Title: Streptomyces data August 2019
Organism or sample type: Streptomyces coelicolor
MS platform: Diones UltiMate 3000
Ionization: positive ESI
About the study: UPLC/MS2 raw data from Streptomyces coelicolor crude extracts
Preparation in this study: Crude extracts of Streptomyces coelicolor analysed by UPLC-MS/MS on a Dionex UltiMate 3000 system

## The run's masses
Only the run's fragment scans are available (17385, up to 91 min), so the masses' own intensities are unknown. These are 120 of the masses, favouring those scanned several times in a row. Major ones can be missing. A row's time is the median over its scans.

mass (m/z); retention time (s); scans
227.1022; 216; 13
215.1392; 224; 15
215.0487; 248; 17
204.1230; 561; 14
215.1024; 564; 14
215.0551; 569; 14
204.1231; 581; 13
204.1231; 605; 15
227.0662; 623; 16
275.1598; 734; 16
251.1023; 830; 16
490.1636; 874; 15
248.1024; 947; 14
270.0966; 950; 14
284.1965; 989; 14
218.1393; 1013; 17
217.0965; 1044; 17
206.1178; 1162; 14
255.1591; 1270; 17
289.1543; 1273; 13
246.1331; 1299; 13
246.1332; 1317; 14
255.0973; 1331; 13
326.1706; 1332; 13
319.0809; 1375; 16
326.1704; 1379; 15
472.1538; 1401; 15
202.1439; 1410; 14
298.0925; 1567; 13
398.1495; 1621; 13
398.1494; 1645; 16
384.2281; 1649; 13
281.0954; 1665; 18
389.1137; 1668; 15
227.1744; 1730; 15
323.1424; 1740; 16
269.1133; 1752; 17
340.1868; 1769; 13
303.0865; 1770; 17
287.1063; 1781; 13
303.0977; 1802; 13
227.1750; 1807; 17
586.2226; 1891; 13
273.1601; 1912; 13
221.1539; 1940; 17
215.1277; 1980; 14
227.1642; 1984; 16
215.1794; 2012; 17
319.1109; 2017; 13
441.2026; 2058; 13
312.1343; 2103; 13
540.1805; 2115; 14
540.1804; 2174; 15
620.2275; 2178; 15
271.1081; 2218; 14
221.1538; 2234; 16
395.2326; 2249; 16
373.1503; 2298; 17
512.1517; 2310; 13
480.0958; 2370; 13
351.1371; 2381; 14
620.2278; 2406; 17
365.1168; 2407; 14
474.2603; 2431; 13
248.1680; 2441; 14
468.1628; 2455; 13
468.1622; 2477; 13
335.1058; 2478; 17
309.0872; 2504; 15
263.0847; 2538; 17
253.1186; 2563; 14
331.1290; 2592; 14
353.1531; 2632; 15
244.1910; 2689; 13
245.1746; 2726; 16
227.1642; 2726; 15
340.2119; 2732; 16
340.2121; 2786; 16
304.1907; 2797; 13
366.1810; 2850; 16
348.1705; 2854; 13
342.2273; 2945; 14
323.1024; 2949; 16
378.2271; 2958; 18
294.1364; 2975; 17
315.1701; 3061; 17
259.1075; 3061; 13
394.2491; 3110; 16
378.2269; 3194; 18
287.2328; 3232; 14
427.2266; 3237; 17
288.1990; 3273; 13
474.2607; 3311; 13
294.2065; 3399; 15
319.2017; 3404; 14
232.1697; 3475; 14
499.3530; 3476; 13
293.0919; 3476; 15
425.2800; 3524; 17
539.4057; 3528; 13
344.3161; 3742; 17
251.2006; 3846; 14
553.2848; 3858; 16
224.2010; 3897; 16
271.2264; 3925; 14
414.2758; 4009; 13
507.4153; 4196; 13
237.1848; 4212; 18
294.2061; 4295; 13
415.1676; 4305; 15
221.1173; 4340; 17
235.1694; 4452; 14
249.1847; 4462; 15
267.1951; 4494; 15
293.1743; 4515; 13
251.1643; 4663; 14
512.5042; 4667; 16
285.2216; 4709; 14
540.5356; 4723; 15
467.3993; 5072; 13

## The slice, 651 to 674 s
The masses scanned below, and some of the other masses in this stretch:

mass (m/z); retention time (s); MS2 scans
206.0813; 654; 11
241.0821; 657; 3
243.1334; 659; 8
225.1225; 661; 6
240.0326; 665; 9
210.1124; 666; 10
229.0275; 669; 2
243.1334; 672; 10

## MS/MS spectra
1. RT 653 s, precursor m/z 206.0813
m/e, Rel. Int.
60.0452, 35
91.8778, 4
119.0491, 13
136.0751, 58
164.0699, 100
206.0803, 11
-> Composition C11H12NO3+; not identified further.
Annotated peaks:
206.0803 C11H12NO3+ precursor
164.0699 C9H10NO2+ (loss of C2H2O)
136.0751 C8H10NO+ (loss of C3H2O2)
119.0491 C8H7O+ (loss of C3H5NO2)
60.0452 C2H6NO+

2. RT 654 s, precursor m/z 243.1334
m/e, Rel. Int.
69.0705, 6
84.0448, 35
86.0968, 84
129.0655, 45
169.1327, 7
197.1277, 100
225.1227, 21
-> C11H19N2O4+; most likely C11H18N2O4 as [M+H]+. No structure assigned. Class: Carboxylic acids and derivatives.
Annotated peaks:
225.1227 C11H17N2O3+ (loss of H2O)
197.1277 C10H17N2O2+ (loss of CH2O2)
169.1327 C9H17N2O+ (loss of C2H2O3)
129.0655 C5H9N2O2+
86.0968 C5H12N+
84.0448 C4H6NO+
69.0705 C5H9+
Chance of each structure for C11H18N2O4 [M+H]+:
3-(5-butan-2-yl-3,6-dioxopiperazin-2-yl)propanoic acid, CCC(C)C1NC(=O)C(CCC(=O)O)NC1=O, p=7%
PyroglutamylIsoleucine, CCC(C)C(NC(=O)C1CCC(=O)N1)C(=O)O, p=6%
Pyroglutamylleucine, CC(C)CC(NC(=O)C1CCC(=O)N1)C(=O)O, p=5%
something else, p=82%

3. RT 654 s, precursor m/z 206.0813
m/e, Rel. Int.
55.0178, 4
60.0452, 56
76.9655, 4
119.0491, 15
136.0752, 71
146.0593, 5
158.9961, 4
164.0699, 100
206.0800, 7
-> Composition C11H12NO3+; not identified further.
Annotated peaks:
206.0800 C11H12NO3+ precursor
164.0699 C9H10NO2+ (loss of C2H2O)
146.0593 C9H8NO+ (loss of C2H4O2)
136.0752 C8H10NO+ (loss of C3H2O2)
119.0491 C8H7O+ (loss of C3H5NO2)
60.0452 C2H6NO+
55.0178 C3H3O+

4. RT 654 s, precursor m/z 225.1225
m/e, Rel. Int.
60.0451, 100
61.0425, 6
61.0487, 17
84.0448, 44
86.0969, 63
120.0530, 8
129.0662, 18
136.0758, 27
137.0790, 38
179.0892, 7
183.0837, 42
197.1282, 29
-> Composition C11H17N2O3+; not identified further.
Annotated peaks:
197.1282 C10H17N2O2+ (loss of CO)
136.0758 C8H10NO+ (loss of C3H7NO2)
129.0662 C5H9N2O2+ (loss of C6H8O)
86.0969 C5H12N+
84.0448 C4H6NO+
60.0451 C2H6NO+

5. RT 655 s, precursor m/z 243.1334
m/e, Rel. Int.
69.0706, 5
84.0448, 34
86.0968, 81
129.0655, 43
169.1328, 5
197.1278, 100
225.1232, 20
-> C11H19N2O4+; most likely C11H18N2O4 as [M+H]+. No structure assigned. Class: Carboxylic acids and derivatives.
Annotated peaks:
225.1232 C11H17N2O3+ (loss of H2O)
197.1278 C10H17N2O2+ (loss of CH2O2)
169.1328 C9H17N2O+ (loss of C2H2O3)
129.0655 C5H9N2O2+
86.0968 C5H12N+
84.0448 C4H6NO+
69.0706 C5H9+
Chance of each structure for C11H18N2O4 [M+H]+:
3-(5-butan-2-yl-3,6-dioxopiperazin-2-yl)propanoic acid, CCC(C)C1NC(=O)C(CCC(=O)O)NC1=O, p=7%
PyroglutamylIsoleucine, CCC(C)C(NC(=O)C1CCC(=O)N1)C(=O)O, p=6%
Pyroglutamylleucine, CC(C)CC(NC(=O)C1CCC(=O)N1)C(=O)O, p=5%
something else, p=82%

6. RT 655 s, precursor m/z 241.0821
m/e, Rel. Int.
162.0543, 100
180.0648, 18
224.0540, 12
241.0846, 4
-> Composition C10H13N2O5+; not identified further.
Annotated peaks:
224.0540 C10H10NO5+ (loss of NH3)
180.0648 C9H10NO3+ (loss of CH3NO2)
162.0543 C9H8NO2+ (loss of CH5NO3)

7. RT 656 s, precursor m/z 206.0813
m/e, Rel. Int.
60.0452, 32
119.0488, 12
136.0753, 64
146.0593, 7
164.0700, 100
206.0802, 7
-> Composition C11H12NO3+; not identified further.
Annotated peaks:
206.0802 C11H12NO3+ precursor
164.0700 C9H10NO2+ (loss of C2H2O)
146.0593 C9H8NO+ (loss of C2H4O2)
136.0753 C8H10NO+ (loss of C3H2O2)
119.0488 C8H7O+ (loss of C3H5NO2)
60.0452 C2H6NO+

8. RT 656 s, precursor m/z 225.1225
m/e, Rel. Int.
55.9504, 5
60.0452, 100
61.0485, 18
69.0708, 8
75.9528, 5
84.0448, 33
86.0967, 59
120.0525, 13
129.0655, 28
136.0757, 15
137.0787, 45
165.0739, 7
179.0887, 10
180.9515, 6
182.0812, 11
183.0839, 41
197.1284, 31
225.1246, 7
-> Composition C11H17N2O3+; not identified further.
Annotated peaks:
225.1246 C11H17N2O3+ precursor
197.1284 C10H17N2O2+ (loss of CO)
182.0812 C9H12NO3+ (loss of C2H5N)
136.0757 C8H10NO+ (loss of C3H7NO2)
129.0655 C5H9N2O2+ (loss of C6H8O)
86.0967 C5H12N+
84.0448 C4H6NO+
69.0708 C5H9+
60.0452 C2H6NO+

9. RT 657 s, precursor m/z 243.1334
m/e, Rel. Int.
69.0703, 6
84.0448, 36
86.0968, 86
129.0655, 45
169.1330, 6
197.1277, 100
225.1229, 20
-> C11H19N2O4+; most likely C11H18N2O4 as [M+H]+. No structure assigned. Class: Carboxylic acids and derivatives.
Annotated peaks:
225.1229 C11H17N2O3+ (loss of H2O)
197.1277 C10H17N2O2+ (loss of CH2O2)
169.1330 C9H17N2O+ (loss of C2H2O3)
129.0655 C5H9N2O2+
86.0968 C5H12N+
84.0448 C4H6NO+
69.0703 C5H9+
Chance of each structure for C11H18N2O4 [M+H]+:
3-(5-butan-2-yl-3,6-dioxopiperazin-2-yl)propanoic acid, CCC(C)C1NC(=O)C(CCC(=O)O)NC1=O, p=7%
PyroglutamylIsoleucine, CCC(C)C(NC(=O)C1CCC(=O)N1)C(=O)O, p=6%
Pyroglutamylleucine, CC(C)CC(NC(=O)C1CCC(=O)N1)C(=O)O, p=5%
something else, p=82%

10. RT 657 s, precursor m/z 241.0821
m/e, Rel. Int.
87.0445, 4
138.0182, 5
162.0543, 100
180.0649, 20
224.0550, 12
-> Composition C10H13N2O5+; not identified further.
Annotated peaks:
224.0550 C10H10NO5+ (loss of NH3)
180.0649 C9H10NO3+ (loss of CH3NO2)
162.0543 C9H8NO2+ (loss of CH5NO3)
138.0182 C6H4NO3+
87.0445 C4H7O2+

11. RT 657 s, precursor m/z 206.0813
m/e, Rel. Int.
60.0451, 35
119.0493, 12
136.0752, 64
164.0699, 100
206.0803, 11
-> Composition C11H12NO3+; not identified further.
Annotated peaks:
206.0803 C11H12NO3+ precursor
164.0699 C9H10NO2+ (loss of C2H2O)
136.0752 C8H10NO+ (loss of C3H2O2)
119.0493 C8H7O+ (loss of C3H5NO2)
60.0451 C2H6NO+

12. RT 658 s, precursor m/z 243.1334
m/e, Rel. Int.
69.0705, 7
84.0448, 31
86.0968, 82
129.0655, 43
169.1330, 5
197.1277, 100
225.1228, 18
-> C11H19N2O4+; most likely C11H18N2O4 as [M+H]+. No structure assigned. Class: Carboxylic acids and derivatives.
Annotated peaks:
225.1228 C11H17N2O3+ (loss of H2O)
197.1277 C10H17N2O2+ (loss of CH2O2)
169.1330 C9H17N2O+ (loss of C2H2O3)
129.0655 C5H9N2O2+
86.0968 C5H12N+
84.0448 C4H6NO+
69.0705 C5H9+
Chance of each structure for C11H18N2O4 [M+H]+:
3-(5-butan-2-yl-3,6-dioxopiperazin-2-yl)propanoic acid, CCC(C)C1NC(=O)C(CCC(=O)O)NC1=O, p=7%
PyroglutamylIsoleucine, CCC(C)C(NC(=O)C1CCC(=O)N1)C(=O)O, p=6%
Pyroglutamylleucine, CC(C)CC(NC(=O)C1CCC(=O)N1)C(=O)O, p=5%
something else, p=82%

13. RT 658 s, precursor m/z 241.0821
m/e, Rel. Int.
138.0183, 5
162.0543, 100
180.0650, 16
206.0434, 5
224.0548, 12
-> Composition C10H13N2O5+; not identified further.
Annotated peaks:
224.0548 C10H10NO5+ (loss of NH3)
206.0434 C10H8NO4+ (loss of H2O + NH3)
180.0650 C9H10NO3+ (loss of CH3NO2)
162.0543 C9H8NO2+ (loss of CH5NO3)
138.0183 C6H4NO3+

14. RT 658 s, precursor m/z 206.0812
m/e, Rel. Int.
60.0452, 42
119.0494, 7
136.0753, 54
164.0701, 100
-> Composition C11H12NO3+; not identified further.
Annotated peaks:
164.0701 C9H10NO2+ (loss of C2H2O)
136.0753 C8H10NO+ (loss of C3H2O2)
119.0494 C8H7O+ (loss of C3H5NO2)
60.0452 C2H6NO+

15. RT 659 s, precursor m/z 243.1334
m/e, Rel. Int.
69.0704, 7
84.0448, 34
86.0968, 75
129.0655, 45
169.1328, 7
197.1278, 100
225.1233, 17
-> C11H19N2O4+; most likely C11H18N2O4 as [M+H]+. No structure assigned. Class: Carboxylic acids and derivatives.
Annotated peaks:
225.1233 C11H17N2O3+ (loss of H2O)
197.1278 C10H17N2O2+ (loss of CH2O2)
169.1328 C9H17N2O+ (loss of C2H2O3)
129.0655 C5H9N2O2+
86.0968 C5H12N+
84.0448 C4H6NO+
69.0704 C5H9+
Chance of each structure for C11H18N2O4 [M+H]+:
3-(5-butan-2-yl-3,6-dioxopiperazin-2-yl)propanoic acid, CCC(C)C1NC(=O)C(CCC(=O)O)NC1=O, p=7%
PyroglutamylIsoleucine, CCC(C)C(NC(=O)C1CCC(=O)N1)C(=O)O, p=6%
Pyroglutamylleucine, CC(C)CC(NC(=O)C1CCC(=O)N1)C(=O)O, p=5%
something else, p=82%

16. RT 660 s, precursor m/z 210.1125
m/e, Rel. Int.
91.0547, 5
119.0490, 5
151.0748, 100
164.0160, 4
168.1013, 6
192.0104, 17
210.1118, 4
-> Level 2: C11H15NO3 | [M+H]+ | COc1cc(CCNC(C)=O)ccc1O.
Annotated peaks:
210.1118 C11H16NO3+ precursor
168.1013 C9H14NO2+ (loss of C2H2O)
151.0748 C9H11O2+ (loss of C2H5NO)
119.0490 C8H7O+ (loss of C3H9NO2)
91.0547 C7H7+ benzyl/tropylium

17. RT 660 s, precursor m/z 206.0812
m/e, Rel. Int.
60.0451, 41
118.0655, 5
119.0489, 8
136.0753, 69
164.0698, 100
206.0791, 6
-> Composition C11H12NO3+; not identified further.
Annotated peaks:
206.0791 C11H12NO3+ precursor
164.0698 C9H10NO2+ (loss of C2H2O)
136.0753 C8H10NO+ (loss of C3H2O2)
119.0489 C8H7O+ (loss of C3H5NO2)
118.0655 C8H8N+ (loss of C3H4O3)
60.0451 C2H6NO+

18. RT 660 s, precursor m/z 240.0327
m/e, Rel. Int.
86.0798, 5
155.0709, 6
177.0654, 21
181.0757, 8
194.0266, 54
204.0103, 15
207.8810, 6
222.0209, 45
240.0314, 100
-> C10H10NO4S+; most likely C10H9NO4S as [M+H]+. No structure assigned.
Annotated peaks:
240.0314 C10H10NO4S+ precursor
222.0209 C10H8NO3S+ (loss of H2O)
204.0103 C10H6NO2S+ (loss of 2 H2O)
194.0266 C9H8NO2S+ (loss of CH2O2)
Chance of each structure for C10H9NO4S [M+H]+:
3-(1,3-benzothiazol-2-yl)-2,3-dihydroxypropanoic acid, O=C(O)C(O)C(O)c1nc2ccccc2s1, p=19%
something else, p=81%

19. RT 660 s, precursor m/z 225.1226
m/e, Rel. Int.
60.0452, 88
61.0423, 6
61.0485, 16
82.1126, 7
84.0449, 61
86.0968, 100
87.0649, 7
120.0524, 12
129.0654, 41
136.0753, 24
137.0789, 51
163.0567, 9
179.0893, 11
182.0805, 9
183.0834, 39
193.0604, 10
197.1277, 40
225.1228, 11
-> Composition C11H17N2O3+; not identified further.
Annotated peaks:
225.1228 C11H17N2O3+ precursor
197.1277 C10H17N2O2+ (loss of CO)
182.0805 C9H12NO3+ (loss of C2H5N)
136.0753 C8H10NO+ (loss of C3H7NO2)
129.0654 C5H9N2O2+ (loss of C6H8O)
86.0968 C5H12N+
84.0449 C4H6NO+
60.0452 C2H6NO+

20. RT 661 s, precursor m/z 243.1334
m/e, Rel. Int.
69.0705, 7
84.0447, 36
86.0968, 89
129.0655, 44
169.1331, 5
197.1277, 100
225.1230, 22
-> C11H19N2O4+; most likely C11H18N2O4 as [M+H]+. No structure assigned. Class: Carboxylic acids and derivatives.
Annotated peaks:
225.1230 C11H17N2O3+ (loss of H2O)
197.1277 C10H17N2O2+ (loss of CH2O2)
169.1331 C9H17N2O+ (loss of C2H2O3)
129.0655 C5H9N2O2+
86.0968 C5H12N+
84.0447 C4H6NO+
69.0705 C5H9+
Chance of each structure for C11H18N2O4 [M+H]+:
3-(5-butan-2-yl-3,6-dioxopiperazin-2-yl)propanoic acid, CCC(C)C1NC(=O)C(CCC(=O)O)NC1=O, p=7%
PyroglutamylIsoleucine, CCC(C)C(NC(=O)C1CCC(=O)N1)C(=O)O, p=6%
Pyroglutamylleucine, CC(C)CC(NC(=O)C1CCC(=O)N1)C(=O)O, p=5%
something else, p=82%

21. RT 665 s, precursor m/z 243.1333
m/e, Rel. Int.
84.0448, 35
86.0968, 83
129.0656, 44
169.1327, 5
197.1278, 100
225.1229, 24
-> C11H19N2O4+; most likely C11H18N2O4 as [M+H]+. No structure assigned. Class: Carboxylic acids and derivatives.
Annotated peaks:
225.1229 C11H17N2O3+ (loss of H2O)
197.1278 C10H17N2O2+ (loss of CH2O2)
169.1327 C9H17N2O+ (loss of C2H2O3)
129.0656 C5H9N2O2+
86.0968 C5H12N+
84.0448 C4H6NO+
Chance of each structure for C11H18N2O4 [M+H]+:
3-(5-butan-2-yl-3,6-dioxopiperazin-2-yl)propanoic acid, CCC(C)C1NC(=O)C(CCC(=O)O)NC1=O, p=7%
PyroglutamylIsoleucine, CCC(C)C(NC(=O)C1CCC(=O)N1)C(=O)O, p=6%
Pyroglutamylleucine, CC(C)CC(NC(=O)C1CCC(=O)N1)C(=O)O, p=5%
something else, p=82%

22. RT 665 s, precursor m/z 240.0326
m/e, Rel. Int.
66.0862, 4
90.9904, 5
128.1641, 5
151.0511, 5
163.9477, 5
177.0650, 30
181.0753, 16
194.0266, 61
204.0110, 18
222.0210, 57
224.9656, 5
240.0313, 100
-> C10H10NO4S+; most likely C10H9NO4S as [M+H]+. No structure assigned.
Annotated peaks:
240.0313 C10H10NO4S+ precursor
222.0210 C10H8NO3S+ (loss of H2O)
204.0110 C10H6NO2S+ (loss of 2 H2O)
194.0266 C9H8NO2S+ (loss of CH2O2)
Chance of each structure for C10H9NO4S [M+H]+:
3-(1,3-benzothiazol-2-yl)-2,3-dihydroxypropanoic acid, O=C(O)C(O)C(O)c1nc2ccccc2s1, p=19%
something else, p=81%

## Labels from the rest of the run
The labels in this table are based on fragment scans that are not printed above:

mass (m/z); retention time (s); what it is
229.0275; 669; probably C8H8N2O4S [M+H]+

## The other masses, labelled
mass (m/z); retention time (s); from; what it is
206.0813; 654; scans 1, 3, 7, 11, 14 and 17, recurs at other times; C11H12NO3+ (perhaps background, or a peak's tail)
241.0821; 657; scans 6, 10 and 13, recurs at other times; C10H13N2O5+ (perhaps background, or a peak's tail)
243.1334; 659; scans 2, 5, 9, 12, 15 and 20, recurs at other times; probably C11H18N2O4 [M+H]+ (perhaps background, or a peak's tail)
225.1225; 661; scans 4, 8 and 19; C11H17N2O3+
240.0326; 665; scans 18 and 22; probably C10H9NO4S [M+H]+
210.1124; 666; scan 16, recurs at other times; putatively COc1cc(CCNC(C)=O)ccc1O, C11H15NO3 [M+H]+ (perhaps background, or a peak's tail)
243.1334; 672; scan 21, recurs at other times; probably C11H18N2O4 [M+H]+ (perhaps background, or a peak's tail)